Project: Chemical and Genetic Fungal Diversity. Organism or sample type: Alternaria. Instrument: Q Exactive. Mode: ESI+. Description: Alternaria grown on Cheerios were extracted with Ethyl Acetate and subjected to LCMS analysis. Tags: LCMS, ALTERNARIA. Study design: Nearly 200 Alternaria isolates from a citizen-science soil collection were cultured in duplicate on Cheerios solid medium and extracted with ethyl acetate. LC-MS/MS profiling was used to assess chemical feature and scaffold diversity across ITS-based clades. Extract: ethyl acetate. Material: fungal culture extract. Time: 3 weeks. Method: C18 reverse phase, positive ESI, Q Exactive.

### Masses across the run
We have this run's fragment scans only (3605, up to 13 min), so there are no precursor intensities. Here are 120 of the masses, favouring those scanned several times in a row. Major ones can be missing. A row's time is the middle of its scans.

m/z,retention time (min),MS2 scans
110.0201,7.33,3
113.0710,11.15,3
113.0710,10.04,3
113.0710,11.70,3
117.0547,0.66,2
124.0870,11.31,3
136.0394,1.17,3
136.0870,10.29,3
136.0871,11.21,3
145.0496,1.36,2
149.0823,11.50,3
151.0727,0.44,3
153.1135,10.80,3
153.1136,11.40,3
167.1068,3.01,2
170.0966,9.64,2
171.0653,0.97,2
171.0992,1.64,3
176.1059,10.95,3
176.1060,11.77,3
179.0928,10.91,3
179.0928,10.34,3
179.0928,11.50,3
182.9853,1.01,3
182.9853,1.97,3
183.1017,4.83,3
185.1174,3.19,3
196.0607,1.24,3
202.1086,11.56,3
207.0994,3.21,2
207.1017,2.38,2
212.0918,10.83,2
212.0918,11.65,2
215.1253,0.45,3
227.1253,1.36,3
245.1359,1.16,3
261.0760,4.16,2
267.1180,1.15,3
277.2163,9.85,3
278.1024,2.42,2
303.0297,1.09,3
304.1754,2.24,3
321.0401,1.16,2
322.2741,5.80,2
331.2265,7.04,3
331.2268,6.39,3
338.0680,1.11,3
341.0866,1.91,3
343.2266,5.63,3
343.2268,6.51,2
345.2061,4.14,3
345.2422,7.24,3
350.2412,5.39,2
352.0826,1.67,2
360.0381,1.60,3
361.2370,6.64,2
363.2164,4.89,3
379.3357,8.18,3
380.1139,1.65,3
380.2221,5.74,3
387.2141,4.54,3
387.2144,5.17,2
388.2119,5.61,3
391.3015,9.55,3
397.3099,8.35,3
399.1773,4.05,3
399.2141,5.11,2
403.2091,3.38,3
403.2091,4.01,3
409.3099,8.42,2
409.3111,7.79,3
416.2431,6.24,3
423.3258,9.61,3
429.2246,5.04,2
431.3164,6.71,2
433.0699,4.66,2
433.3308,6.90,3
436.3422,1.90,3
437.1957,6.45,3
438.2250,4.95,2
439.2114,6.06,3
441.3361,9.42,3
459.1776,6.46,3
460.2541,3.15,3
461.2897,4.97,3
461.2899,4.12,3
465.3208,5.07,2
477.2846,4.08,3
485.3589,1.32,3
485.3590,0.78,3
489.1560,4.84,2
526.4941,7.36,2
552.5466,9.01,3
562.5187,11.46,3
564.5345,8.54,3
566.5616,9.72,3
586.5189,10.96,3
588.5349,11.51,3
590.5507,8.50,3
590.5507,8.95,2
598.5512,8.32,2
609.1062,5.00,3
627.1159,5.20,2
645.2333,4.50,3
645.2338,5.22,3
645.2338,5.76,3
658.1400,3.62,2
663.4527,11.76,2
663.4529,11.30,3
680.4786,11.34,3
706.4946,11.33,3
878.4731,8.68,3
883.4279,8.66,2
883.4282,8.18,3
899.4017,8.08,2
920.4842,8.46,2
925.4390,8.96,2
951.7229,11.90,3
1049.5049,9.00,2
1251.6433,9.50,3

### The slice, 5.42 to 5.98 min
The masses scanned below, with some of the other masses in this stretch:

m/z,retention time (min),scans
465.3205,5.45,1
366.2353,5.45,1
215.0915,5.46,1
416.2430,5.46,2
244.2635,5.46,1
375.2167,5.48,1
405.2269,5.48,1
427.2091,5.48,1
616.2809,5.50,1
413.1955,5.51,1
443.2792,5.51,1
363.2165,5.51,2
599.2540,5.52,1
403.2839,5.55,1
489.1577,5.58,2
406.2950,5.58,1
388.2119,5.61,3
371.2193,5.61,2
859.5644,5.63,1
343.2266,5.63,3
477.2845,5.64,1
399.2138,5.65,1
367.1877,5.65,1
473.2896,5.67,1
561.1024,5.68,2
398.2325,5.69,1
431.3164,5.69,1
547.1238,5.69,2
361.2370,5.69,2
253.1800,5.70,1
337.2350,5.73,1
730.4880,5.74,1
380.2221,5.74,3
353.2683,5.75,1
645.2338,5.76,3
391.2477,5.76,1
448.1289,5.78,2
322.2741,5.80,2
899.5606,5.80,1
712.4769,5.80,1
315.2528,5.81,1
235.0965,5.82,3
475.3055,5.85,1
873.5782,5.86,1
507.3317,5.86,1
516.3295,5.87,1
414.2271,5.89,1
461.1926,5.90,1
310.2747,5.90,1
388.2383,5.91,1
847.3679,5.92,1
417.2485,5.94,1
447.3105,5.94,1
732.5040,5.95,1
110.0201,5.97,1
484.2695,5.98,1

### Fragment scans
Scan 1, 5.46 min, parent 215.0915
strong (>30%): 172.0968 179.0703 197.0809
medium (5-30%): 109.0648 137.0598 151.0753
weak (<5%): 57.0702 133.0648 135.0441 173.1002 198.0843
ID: Likely formula C10H14O5 ([M+H]+, ion C10H15O5+).
Peak formulas, by exact mass:
109.0648 C7H9O+ (C3H6O4 lost)
137.0598 C8H9O2+ (C2H6O3 lost)
151.0753 C9H11O2+ (CH2O2 + H2O lost)
179.0703 C10H11O3+ (2 H2O lost)
197.0809 C10H13O4+ (H2O lost)

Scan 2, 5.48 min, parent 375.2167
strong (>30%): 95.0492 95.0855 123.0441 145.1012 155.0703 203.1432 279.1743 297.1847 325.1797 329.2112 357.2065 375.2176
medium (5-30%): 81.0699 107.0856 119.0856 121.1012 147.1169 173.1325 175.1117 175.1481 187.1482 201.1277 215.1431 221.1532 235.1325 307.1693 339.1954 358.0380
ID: Composition C22H31O5+; not identified further.
Peak formulas, by exact mass:
81.0699 C6H9+
95.0492 C6H7O+
95.0855 C7H11+
107.0856 C8H11+
119.0856 C9H11+
121.1012 C9H13+
123.0441 C7H7O2+
145.1012 C11H13+
147.1169 C11H15+
155.0703 C8H11O3+
173.1325 C13H17+
175.1117 C12H15O+
175.1481 C13H19+
187.1482 C14H19+ (C8H12O5 lost)
201.1277 C14H17O+ (C8H14O4 lost)
203.1432 C14H19O+ (C8H12O4 lost)
215.1431 C15H19O+ (C7H12O4 lost)
221.1532 C14H21O2+ (C8H10O3 lost)
235.1325 C14H19O3+ (C8H12O2 lost)
279.1743 C20H23O+
297.1847 C20H25O2+ (C2H6O3 lost)
307.1693 C21H23O2+
325.1797 C21H25O3+
329.2112 C21H29O3+ (CH2O2 lost)
339.1954 C22H27O3+ (2 H2O lost)
357.2065 C22H29O4+ (H2O lost)
375.2176 C22H31O5+ precursor

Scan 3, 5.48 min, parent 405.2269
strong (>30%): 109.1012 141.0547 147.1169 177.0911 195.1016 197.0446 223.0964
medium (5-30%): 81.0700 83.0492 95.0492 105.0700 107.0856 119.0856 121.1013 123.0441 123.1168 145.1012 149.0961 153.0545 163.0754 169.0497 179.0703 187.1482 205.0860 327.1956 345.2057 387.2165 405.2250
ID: Composition C23H33O6+; not identified further.
Peak formulas, by exact mass:
81.0700 C6H9+
83.0492 C5H7O+
95.0492 C6H7O+
105.0700 C8H9+
107.0856 C8H11+
109.1012 C8H13+
119.0856 C9H11+
121.1013 C9H13+
123.0441 C7H7O2+
123.1168 C9H15+
141.0547 C7H9O3+
145.1012 C11H13+
147.1169 C11H15+
149.0961 C10H13O+
153.0545 C8H9O3+
163.0754 C10H11O2+
169.0497 C8H9O4+
177.0911 C11H13O2+
179.0703 C10H11O3+
187.1482 C14H19+
195.1016 C11H15O3+
197.0446 C9H9O5+
205.0860 C12H13O3+
223.0964 C12H15O4+ (C11H18O2 lost)
327.1956 C21H27O3+ (C2H6O3 lost)
345.2057 C21H29O4+ (C2H4O2 lost)
387.2165 C23H31O5+ (H2O lost)
405.2250 C23H33O6+ precursor

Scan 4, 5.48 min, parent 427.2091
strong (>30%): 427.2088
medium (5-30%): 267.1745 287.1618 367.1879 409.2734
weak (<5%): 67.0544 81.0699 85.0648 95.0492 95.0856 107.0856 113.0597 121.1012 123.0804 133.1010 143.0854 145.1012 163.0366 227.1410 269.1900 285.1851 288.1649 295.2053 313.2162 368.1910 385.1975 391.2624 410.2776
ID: Likely formula C23H32O6 ([M+Na]+, ion C23H32NaO6+).
Peak formulas, by exact mass:
67.0544 C5H7+
81.0699 C6H9+
85.0648 C5H9O+
95.0492 C6H7O+
95.0856 C7H11+
107.0856 C8H11+
113.0597 C6H9O2+
121.1012 C9H13+
123.0804 C8H11O+
133.1010 C10H13+
143.0854 C11H11+
145.1012 C11H13+
163.0366 C7H8NaO3+
227.1410 C14H20NaO+
267.1745 C19H23O+ (C4H9NaO5 lost)
269.1900 C19H25O+ (C4H7NaO5 lost)
285.1851 C19H25O2+ (C4H7NaO4 lost)
287.1618 C16H24NaO3+ (C7H8O3 lost)
295.2053 C21H27O+ (C2H5NaO5 lost)
313.2162 C21H29O2+ (C2H3NaO4 lost)
367.1879 C21H28NaO4+ (C2H4O2 lost)
385.1975 C21H30NaO5+ (C2H2O lost)
427.2088 C23H32NaO6+ precursor

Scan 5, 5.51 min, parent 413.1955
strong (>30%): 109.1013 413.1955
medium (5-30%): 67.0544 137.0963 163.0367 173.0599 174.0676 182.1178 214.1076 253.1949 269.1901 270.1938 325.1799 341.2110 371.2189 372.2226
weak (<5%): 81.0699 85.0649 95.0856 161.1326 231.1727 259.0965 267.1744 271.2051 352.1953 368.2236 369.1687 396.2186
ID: Likely formula C24H28O6 ([M+H]+, ion C24H29O6+).
Peak formulas, by exact mass:
67.0544 C5H7+
81.0699 C6H9+
85.0649 C5H9O+
95.0856 C7H11+
109.1013 C8H13+
137.0963 C9H13O+
161.1326 C12H17+
173.0599 C11H9O2+
174.0676 C11H10O2+•
253.1949 C19H25+ (C5H4O6 lost)
259.0965 C15H15O4+ (C9H14O2 lost)
267.1744 C19H23O+ (C5H6O5 lost)
269.1901 C19H25O+ (C5H4O5 lost)
325.1799 C21H25O3+ (C3H4O3 lost)
341.2110 C22H29O3+ (C2O3 lost)
369.1687 C22H25O5+ (C2H4O lost)
413.1955 C24H29O6+ precursor

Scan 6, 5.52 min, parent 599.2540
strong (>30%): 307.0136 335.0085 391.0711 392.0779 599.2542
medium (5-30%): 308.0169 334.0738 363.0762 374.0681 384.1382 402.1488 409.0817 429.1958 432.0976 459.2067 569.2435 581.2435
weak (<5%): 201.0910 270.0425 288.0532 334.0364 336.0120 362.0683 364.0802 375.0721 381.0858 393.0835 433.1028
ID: Best formula C28H32F2N8O5 as [M+H]+; not identified further.
Peak formulas, by exact mass:
362.0683 C18H9FN5O3+
384.1382 C18H16F2N7O+
391.0711 C14H9F2N8O4+
432.0976 C18H14F2N6O5+•
569.2435 C27H31F2N8O4+ (CH2O lost)
581.2435 C28H31F2N8O4+ (H2O lost)
599.2542 C28H33F2N8O5+ precursor

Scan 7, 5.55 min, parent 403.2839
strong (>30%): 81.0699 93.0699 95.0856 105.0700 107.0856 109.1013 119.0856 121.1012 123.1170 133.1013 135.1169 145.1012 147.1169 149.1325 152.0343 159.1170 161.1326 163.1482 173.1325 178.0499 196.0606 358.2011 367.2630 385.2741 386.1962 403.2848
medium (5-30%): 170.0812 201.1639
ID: Composition C25H39O4+; not identified further.
Peak formulas, by exact mass:
81.0699 C6H9+
93.0699 C7H9+
95.0856 C7H11+
105.0700 C8H9+
107.0856 C8H11+
109.1013 C8H13+
119.0856 C9H11+
121.1012 C9H13+
123.1170 C9H15+
133.1013 C10H13+
135.1169 C10H15+
145.1012 C11H13+
147.1169 C11H15+
149.1325 C11H17+
159.1170 C12H15+
161.1326 C12H17+
163.1482 C12H19+
173.1325 C13H17+
201.1639 C15H21+
367.2630 C25H35O2+ (2 H2O lost)
385.2741 C25H37O3+ (H2O lost)
403.2848 C25H39O4+ precursor

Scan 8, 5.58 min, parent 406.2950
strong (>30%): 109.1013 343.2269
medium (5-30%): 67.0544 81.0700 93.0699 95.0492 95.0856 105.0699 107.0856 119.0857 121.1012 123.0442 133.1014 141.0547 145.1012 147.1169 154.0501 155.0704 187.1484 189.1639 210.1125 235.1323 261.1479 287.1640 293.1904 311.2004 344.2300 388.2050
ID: Composition C24H40NO4+; not identified further.
Peak formulas, by exact mass:
67.0544 C5H7+
81.0700 C6H9+
93.0699 C7H9+
95.0492 C6H7O+
95.0856 C7H11+
105.0699 C8H9+
107.0856 C8H11+
109.1013 C8H13+
119.0857 C9H11+
121.1012 C9H13+
123.0442 C7H7O2+
133.1014 C10H13+
141.0547 C7H9O3+
145.1012 C11H13+
147.1169 C11H15+
154.0501 C7H8NO3+
155.0704 C8H11O3+
187.1484 C14H19+
189.1639 C14H21+
210.1125 C11H16NO3+ (C13H24O lost)
235.1323 C14H19O3+ (C10H21NO lost)
261.1479 C16H21O3+ (C8H19NO lost)
293.1904 C21H25O+
311.2004 C21H27O2+
343.2269 C22H31O3+

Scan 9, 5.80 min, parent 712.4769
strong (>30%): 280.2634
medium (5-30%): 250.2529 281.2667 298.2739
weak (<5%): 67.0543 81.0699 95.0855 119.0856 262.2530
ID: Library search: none. Tentative formulas, best first: C42H66NO8+ 0.22.

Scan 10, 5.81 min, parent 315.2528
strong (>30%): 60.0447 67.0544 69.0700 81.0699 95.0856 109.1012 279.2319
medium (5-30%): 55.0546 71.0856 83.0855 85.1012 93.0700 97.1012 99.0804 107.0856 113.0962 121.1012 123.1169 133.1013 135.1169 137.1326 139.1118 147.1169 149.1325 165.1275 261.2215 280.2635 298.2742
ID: Tentatively the lipid FA 18:1;O2 (C18H34O4, [M+H]+).
Peak formulas, by exact mass:
55.0546 C4H7+
67.0544 C5H7+
69.0700 C5H9+
71.0856 C5H11+
81.0699 C6H9+
83.0855 C6H11+
85.1012 C6H13+
93.0700 C7H9+
95.0856 C7H11+
97.1012 C7H13+
99.0804 C6H11O+
107.0856 C8H11+
109.1012 C8H13+
113.0962 C7H13O+
121.1012 C9H13+
123.1169 C9H15+ (C9H20O4 lost)
133.1013 C10H13+
135.1169 C10H15+
137.1326 C10H17+ (C8H18O4 lost)
139.1118 C9H15O+ (C9H20O3 lost)
147.1169 C11H15+
149.1325 C11H17+
165.1275 C11H17O+
261.2215 C18H29O+ (3 H2O lost)
279.2319 C18H31O2+ (2 H2O lost)

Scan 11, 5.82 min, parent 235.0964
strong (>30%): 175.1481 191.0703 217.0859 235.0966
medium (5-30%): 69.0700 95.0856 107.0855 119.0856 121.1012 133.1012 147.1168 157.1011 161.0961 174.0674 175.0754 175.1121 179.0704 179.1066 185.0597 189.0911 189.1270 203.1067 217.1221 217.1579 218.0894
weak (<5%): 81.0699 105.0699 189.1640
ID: Likely formula C13H14O4 ([M+H]+, ion C13H15O4+).
Peak formulas, by exact mass:
69.0700 C5H9+ (C8H6O4 lost)
81.0699 C6H9+ (C7H6O4 lost)
95.0856 C7H11+ (C6H4O4 lost)
105.0699 C8H9+ (C5H6O4 lost)
107.0855 C8H11+ (C5H4O4 lost)
119.0856 C9H11+ (C4H4O4 lost)
121.1012 C9H13+ (C4H2O4 lost)
133.1012 C10H13+ (C3H2O4 lost)
147.1168 C11H15+ (C2O4 lost)
157.1011 C12H13+ (CH2O4 lost)
161.0961 C11H13O+ (C2H2O3 lost)
175.0754 C11H11O2+ (C2H4O2 lost)
179.0704 C10H11O3+ (C3H4O lost)
179.1066 C11H15O2+ (C2O2 lost)
185.0597 C12H9O2+
189.0911 C12H13O2+ (CH2O2 lost)
191.0703 C11H11O3+ (C2H4O lost)
217.0859 C13H13O3+ (H2O lost)
235.0966 C13H15O4+ precursor

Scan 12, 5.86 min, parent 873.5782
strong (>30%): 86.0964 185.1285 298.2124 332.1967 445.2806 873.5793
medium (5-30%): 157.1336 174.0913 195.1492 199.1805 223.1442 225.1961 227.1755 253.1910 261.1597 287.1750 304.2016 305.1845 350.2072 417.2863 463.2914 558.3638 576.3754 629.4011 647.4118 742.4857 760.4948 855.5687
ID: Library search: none. Formula: undetermined. Precursor loses H2O to 855.5687. Low-mass fragments fit 157.1336 C8H17N2O+, 86.0964 C5H12N+. Commonly read as 86.0964 (leucine or isoleucine immonium), though other structures fit.

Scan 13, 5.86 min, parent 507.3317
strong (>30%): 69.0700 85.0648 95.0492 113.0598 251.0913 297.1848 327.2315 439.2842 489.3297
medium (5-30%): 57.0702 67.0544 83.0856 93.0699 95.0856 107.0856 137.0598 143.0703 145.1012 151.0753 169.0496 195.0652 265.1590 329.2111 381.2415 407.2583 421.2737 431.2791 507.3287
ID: Likely formula C29H46O7 ([M+H]+, ion C29H47O7+).
Peak formulas, by exact mass:
57.0702 C4H9+
67.0544 C5H7+
69.0700 C5H9+
83.0856 C6H11+
85.0648 C5H9O+
93.0699 C7H9+
95.0492 C6H7O+
95.0856 C7H11+
107.0856 C8H11+
113.0598 C6H9O2+
137.0598 C8H9O2+
143.0703 C7H11O3+
145.1012 C11H13+
151.0753 C9H11O2+
169.0496 C8H9O4+
195.0652 C10H11O4+
251.0913 C13H15O5+
265.1590 C19H21O+
327.2315 C22H31O2+ (C7H16O5 lost)
329.2111 C21H29O3+ (C8H18O4 lost)
407.2583 C27H35O3+
421.2737 C28H37O3+
431.2791 C26H39O5+ (C3H8O2 lost)
439.2842 C28H39O4+
507.3287 C29H47O7+ precursor

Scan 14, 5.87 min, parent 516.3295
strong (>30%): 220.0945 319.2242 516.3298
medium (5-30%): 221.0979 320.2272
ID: Likely formula C28H47NO6 ([M+Na]+, ion C28H47NNaO6+).
Peak formulas, by exact mass:
220.0945 C10H15NNaO3+
319.2242 C18H32NaO3+ (C10H15NO3 lost)
516.3298 C28H47NNaO6+ precursor

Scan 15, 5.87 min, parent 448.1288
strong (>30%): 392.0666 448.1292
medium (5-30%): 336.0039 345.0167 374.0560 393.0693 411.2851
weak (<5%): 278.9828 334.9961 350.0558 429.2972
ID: Likely metal adduct ion.

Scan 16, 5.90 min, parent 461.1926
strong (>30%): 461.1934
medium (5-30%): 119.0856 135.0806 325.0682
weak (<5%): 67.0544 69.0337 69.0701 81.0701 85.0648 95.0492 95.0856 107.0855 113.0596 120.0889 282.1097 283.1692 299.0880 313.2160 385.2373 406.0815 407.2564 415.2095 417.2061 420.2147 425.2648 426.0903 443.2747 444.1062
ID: Likely formula C26H30O6 ([M+Na]+, ion C26H30NaO6+). This scan alone may not settle the call.
Peak formulas, by exact mass:
67.0544 C5H7+
69.0337 C4H5O+
69.0701 C5H9+
81.0701 C6H9+
85.0648 C5H9O+
95.0492 C6H7O+
95.0856 C7H11+
107.0855 C8H11+
113.0596 C6H9O2+
119.0856 C9H11+
135.0806 C9H11O+
283.1692 C19H23O2+ (C7H7NaO4 lost)
325.0682 C16H14NaO6+ (C10H16 lost)
461.1934 C26H30NaO6+ precursor

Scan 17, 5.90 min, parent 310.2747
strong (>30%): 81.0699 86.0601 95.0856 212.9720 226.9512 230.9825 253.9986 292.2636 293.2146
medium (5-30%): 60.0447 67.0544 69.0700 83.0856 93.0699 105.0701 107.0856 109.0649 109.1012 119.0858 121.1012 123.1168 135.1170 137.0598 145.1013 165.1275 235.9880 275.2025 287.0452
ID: Ion formula probably C19H36NO2+. This scan alone may not settle the call.
Peak formulas, by exact mass:
60.0447 C2H6NO+
67.0544 C5H7+
69.0700 C5H9+
81.0699 C6H9+
83.0856 C6H11+
86.0601 C4H8NO+
93.0699 C7H9+
95.0856 C7H11+
105.0701 C8H9+
107.0856 C8H11+
109.0649 C7H9O+
109.1012 C8H13+
119.0858 C9H11+
121.1012 C9H13+ (C10H23NO2 lost)
123.1168 C9H15+ (C10H21NO2 lost)
135.1170 C10H15+ (C9H21NO2 lost)
137.0598 C8H9O2+
145.1013 C11H13+
165.1275 C11H17O+ (C8H19NO lost)
292.2636 C19H34NO+ (H2O lost)

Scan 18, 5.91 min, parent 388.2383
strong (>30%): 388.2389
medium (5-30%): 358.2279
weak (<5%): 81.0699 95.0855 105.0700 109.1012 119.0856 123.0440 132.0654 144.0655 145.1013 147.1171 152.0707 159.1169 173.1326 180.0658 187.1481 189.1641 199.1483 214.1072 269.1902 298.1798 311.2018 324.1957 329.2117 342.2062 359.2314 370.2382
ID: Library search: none. Formula: undetermined. Precursor loses CH2O to 358.2279. Low-mass fragments fit 173.1326 C13H17+, 159.1169 C12H15+, 152.0707 C8H10NO2+, 147.1171 C11H15+, 145.1013 C11H13+, 144.0655 C6H10NO3+, 132.0654 C5H10NO3+, 123.0440 C7H7O2+, 119.0856 C9H11+, 109.1012 C8H13+, 105.0700 C8H9+, 95.0855 C7H11+, 81.0699 C6H9+.

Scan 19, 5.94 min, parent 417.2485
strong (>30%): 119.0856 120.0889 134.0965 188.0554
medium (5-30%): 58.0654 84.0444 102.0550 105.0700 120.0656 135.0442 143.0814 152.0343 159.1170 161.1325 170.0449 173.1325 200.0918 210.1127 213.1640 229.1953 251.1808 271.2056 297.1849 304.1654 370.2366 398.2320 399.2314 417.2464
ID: Ion formula probably C22H33N4O4+. This scan alone may not settle the call.
Peak formulas, by exact mass:
58.0654 C3H8N+
84.0444 C4H6NO+
102.0550 C4H8NO2+
105.0700 C8H9+
119.0856 C9H11+
120.0656 C4H10NO3+
134.0965 C9H12N+
135.0442 C8H7O2+
143.0814 C6H11N2O2+
152.0343 C7H6NO3+
159.1170 C12H15+
161.1325 C12H17+
170.0449 C7H8NO4+
173.1325 C13H17+
200.0918 C9H14NO4+
210.1127 C11H16NO3+
213.1640 C16H21+
229.1953 C17H25+ (C5H8N4O4 lost)
271.2056 C19H27O+ (C3H6N4O3 lost)
297.1849 C20H25O2+ (C2H8N4O2 lost)
304.1654 C16H22N3O3+ (C6H11NO lost)
370.2366 C21H30N4O2+•
398.2320 C22H30N4O3+•
417.2464 C22H33N4O4+ precursor

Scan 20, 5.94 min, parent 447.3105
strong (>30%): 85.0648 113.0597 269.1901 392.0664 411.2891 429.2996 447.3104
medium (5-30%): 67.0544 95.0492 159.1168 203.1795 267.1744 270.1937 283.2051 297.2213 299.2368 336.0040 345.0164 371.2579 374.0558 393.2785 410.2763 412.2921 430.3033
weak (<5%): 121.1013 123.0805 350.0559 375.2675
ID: Composition C27H43O5+; not identified further.
Peak formulas, by exact mass:
67.0544 C5H7+
85.0648 C5H9O+
95.0492 C6H7O+
113.0597 C6H9O2+
121.1013 C9H13+
123.0805 C8H11O+
159.1168 C12H15+
203.1795 C15H23+
269.1901 C19H25O+ (C8H18O4 lost)
283.2051 C20H27O+ (C7H16O4 lost)
297.2213 C21H29O+ (C6H14O4 lost)
299.2368 C21H31O+ (C6H12O4 lost)
371.2579 C24H35O3+ (C3H8O2 lost)
375.2675 C27H35O+
393.2785 C27H37O2+ (3 H2O lost)
411.2891 C27H39O3+ (2 H2O lost)
429.2996 C27H41O4+ (H2O lost)
447.3104 C27H43O5+ precursor

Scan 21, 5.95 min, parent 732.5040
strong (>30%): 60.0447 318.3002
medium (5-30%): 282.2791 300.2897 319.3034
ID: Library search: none. Tentative formulas, best first: C42H70NO9+ 0.83. The first would be C42H69NO9 as [M+H]+. Under C42H70NO9+: assigned ions: 318.3002 C18H40NO3+, 300.2897 C18H38NO2+, 282.2791 C18H36NO+, 60.0447 C2H6NO+.

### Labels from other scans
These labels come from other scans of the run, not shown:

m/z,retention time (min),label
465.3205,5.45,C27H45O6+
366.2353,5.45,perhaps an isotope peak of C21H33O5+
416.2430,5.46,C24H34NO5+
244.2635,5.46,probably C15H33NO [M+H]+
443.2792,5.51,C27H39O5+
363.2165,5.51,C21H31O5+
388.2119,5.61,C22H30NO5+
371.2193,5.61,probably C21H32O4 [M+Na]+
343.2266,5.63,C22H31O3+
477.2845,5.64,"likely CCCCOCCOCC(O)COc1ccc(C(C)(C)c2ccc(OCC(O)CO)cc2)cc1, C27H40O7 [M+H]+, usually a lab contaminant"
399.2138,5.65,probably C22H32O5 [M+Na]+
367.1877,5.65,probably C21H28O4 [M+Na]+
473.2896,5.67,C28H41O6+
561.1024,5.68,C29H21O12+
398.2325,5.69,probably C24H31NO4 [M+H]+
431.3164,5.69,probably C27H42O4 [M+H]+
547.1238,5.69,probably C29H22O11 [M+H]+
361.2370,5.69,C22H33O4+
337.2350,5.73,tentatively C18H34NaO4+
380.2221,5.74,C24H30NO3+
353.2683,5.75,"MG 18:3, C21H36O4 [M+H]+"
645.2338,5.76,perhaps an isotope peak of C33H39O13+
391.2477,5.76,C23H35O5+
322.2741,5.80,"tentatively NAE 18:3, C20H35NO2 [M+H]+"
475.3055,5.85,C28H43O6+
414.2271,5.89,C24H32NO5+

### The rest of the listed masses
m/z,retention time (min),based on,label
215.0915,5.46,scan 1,probably C10H14O5 [M+H]+
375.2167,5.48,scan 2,C22H31O5+
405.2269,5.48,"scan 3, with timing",probably [M+H]+ of the molecule that gives 427.2091 (C23H32O6)
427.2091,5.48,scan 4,probably C23H32O6 [M+Na]+
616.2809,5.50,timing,probably [M+NH4]+ of the molecule that gives 599.2540 (C28H32F2N8O5)
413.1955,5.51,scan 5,probably C24H28O6 [M+H]+
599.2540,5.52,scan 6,probably C28H32F2N8O5 [M+H]+
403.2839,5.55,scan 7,C25H39O4+
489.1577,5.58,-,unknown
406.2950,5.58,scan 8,C24H40NO4+
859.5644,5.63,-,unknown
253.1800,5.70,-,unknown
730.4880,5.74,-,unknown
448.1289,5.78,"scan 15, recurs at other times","probably a metal adduct ion (perhaps background, or a peak's tail)"
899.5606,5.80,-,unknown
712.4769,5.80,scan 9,unknown
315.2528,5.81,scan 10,"tentatively FA 18:1;O2, C18H34O4 [M+H]+"
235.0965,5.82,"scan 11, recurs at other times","probably C13H14O4 [M+H]+ (perhaps background, or a peak's tail)"
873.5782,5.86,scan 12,unknown
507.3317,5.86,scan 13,probably C29H46O7 [M+H]+
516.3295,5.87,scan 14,probably C28H47NO6 [M+Na]+
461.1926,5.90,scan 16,probably C26H30O6 [M+Na]+
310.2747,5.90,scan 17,tentatively C19H36NO2+
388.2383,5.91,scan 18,unknown
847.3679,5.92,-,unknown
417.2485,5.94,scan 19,tentatively C22H33N4O4+
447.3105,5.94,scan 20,C27H43O5+
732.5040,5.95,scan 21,unknown
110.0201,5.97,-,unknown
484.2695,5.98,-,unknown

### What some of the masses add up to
- At 5.48 min, 2 masses probably come from one molecule, C23H32O6: 427.2091 [M+Na]+ and 405.2269 [M+H]+.
- At 5.52 min, 2 masses probably come from one molecule, C28H32F2N8O5: 599.2540 [M+H]+ and 616.2809 [M+NH4]+.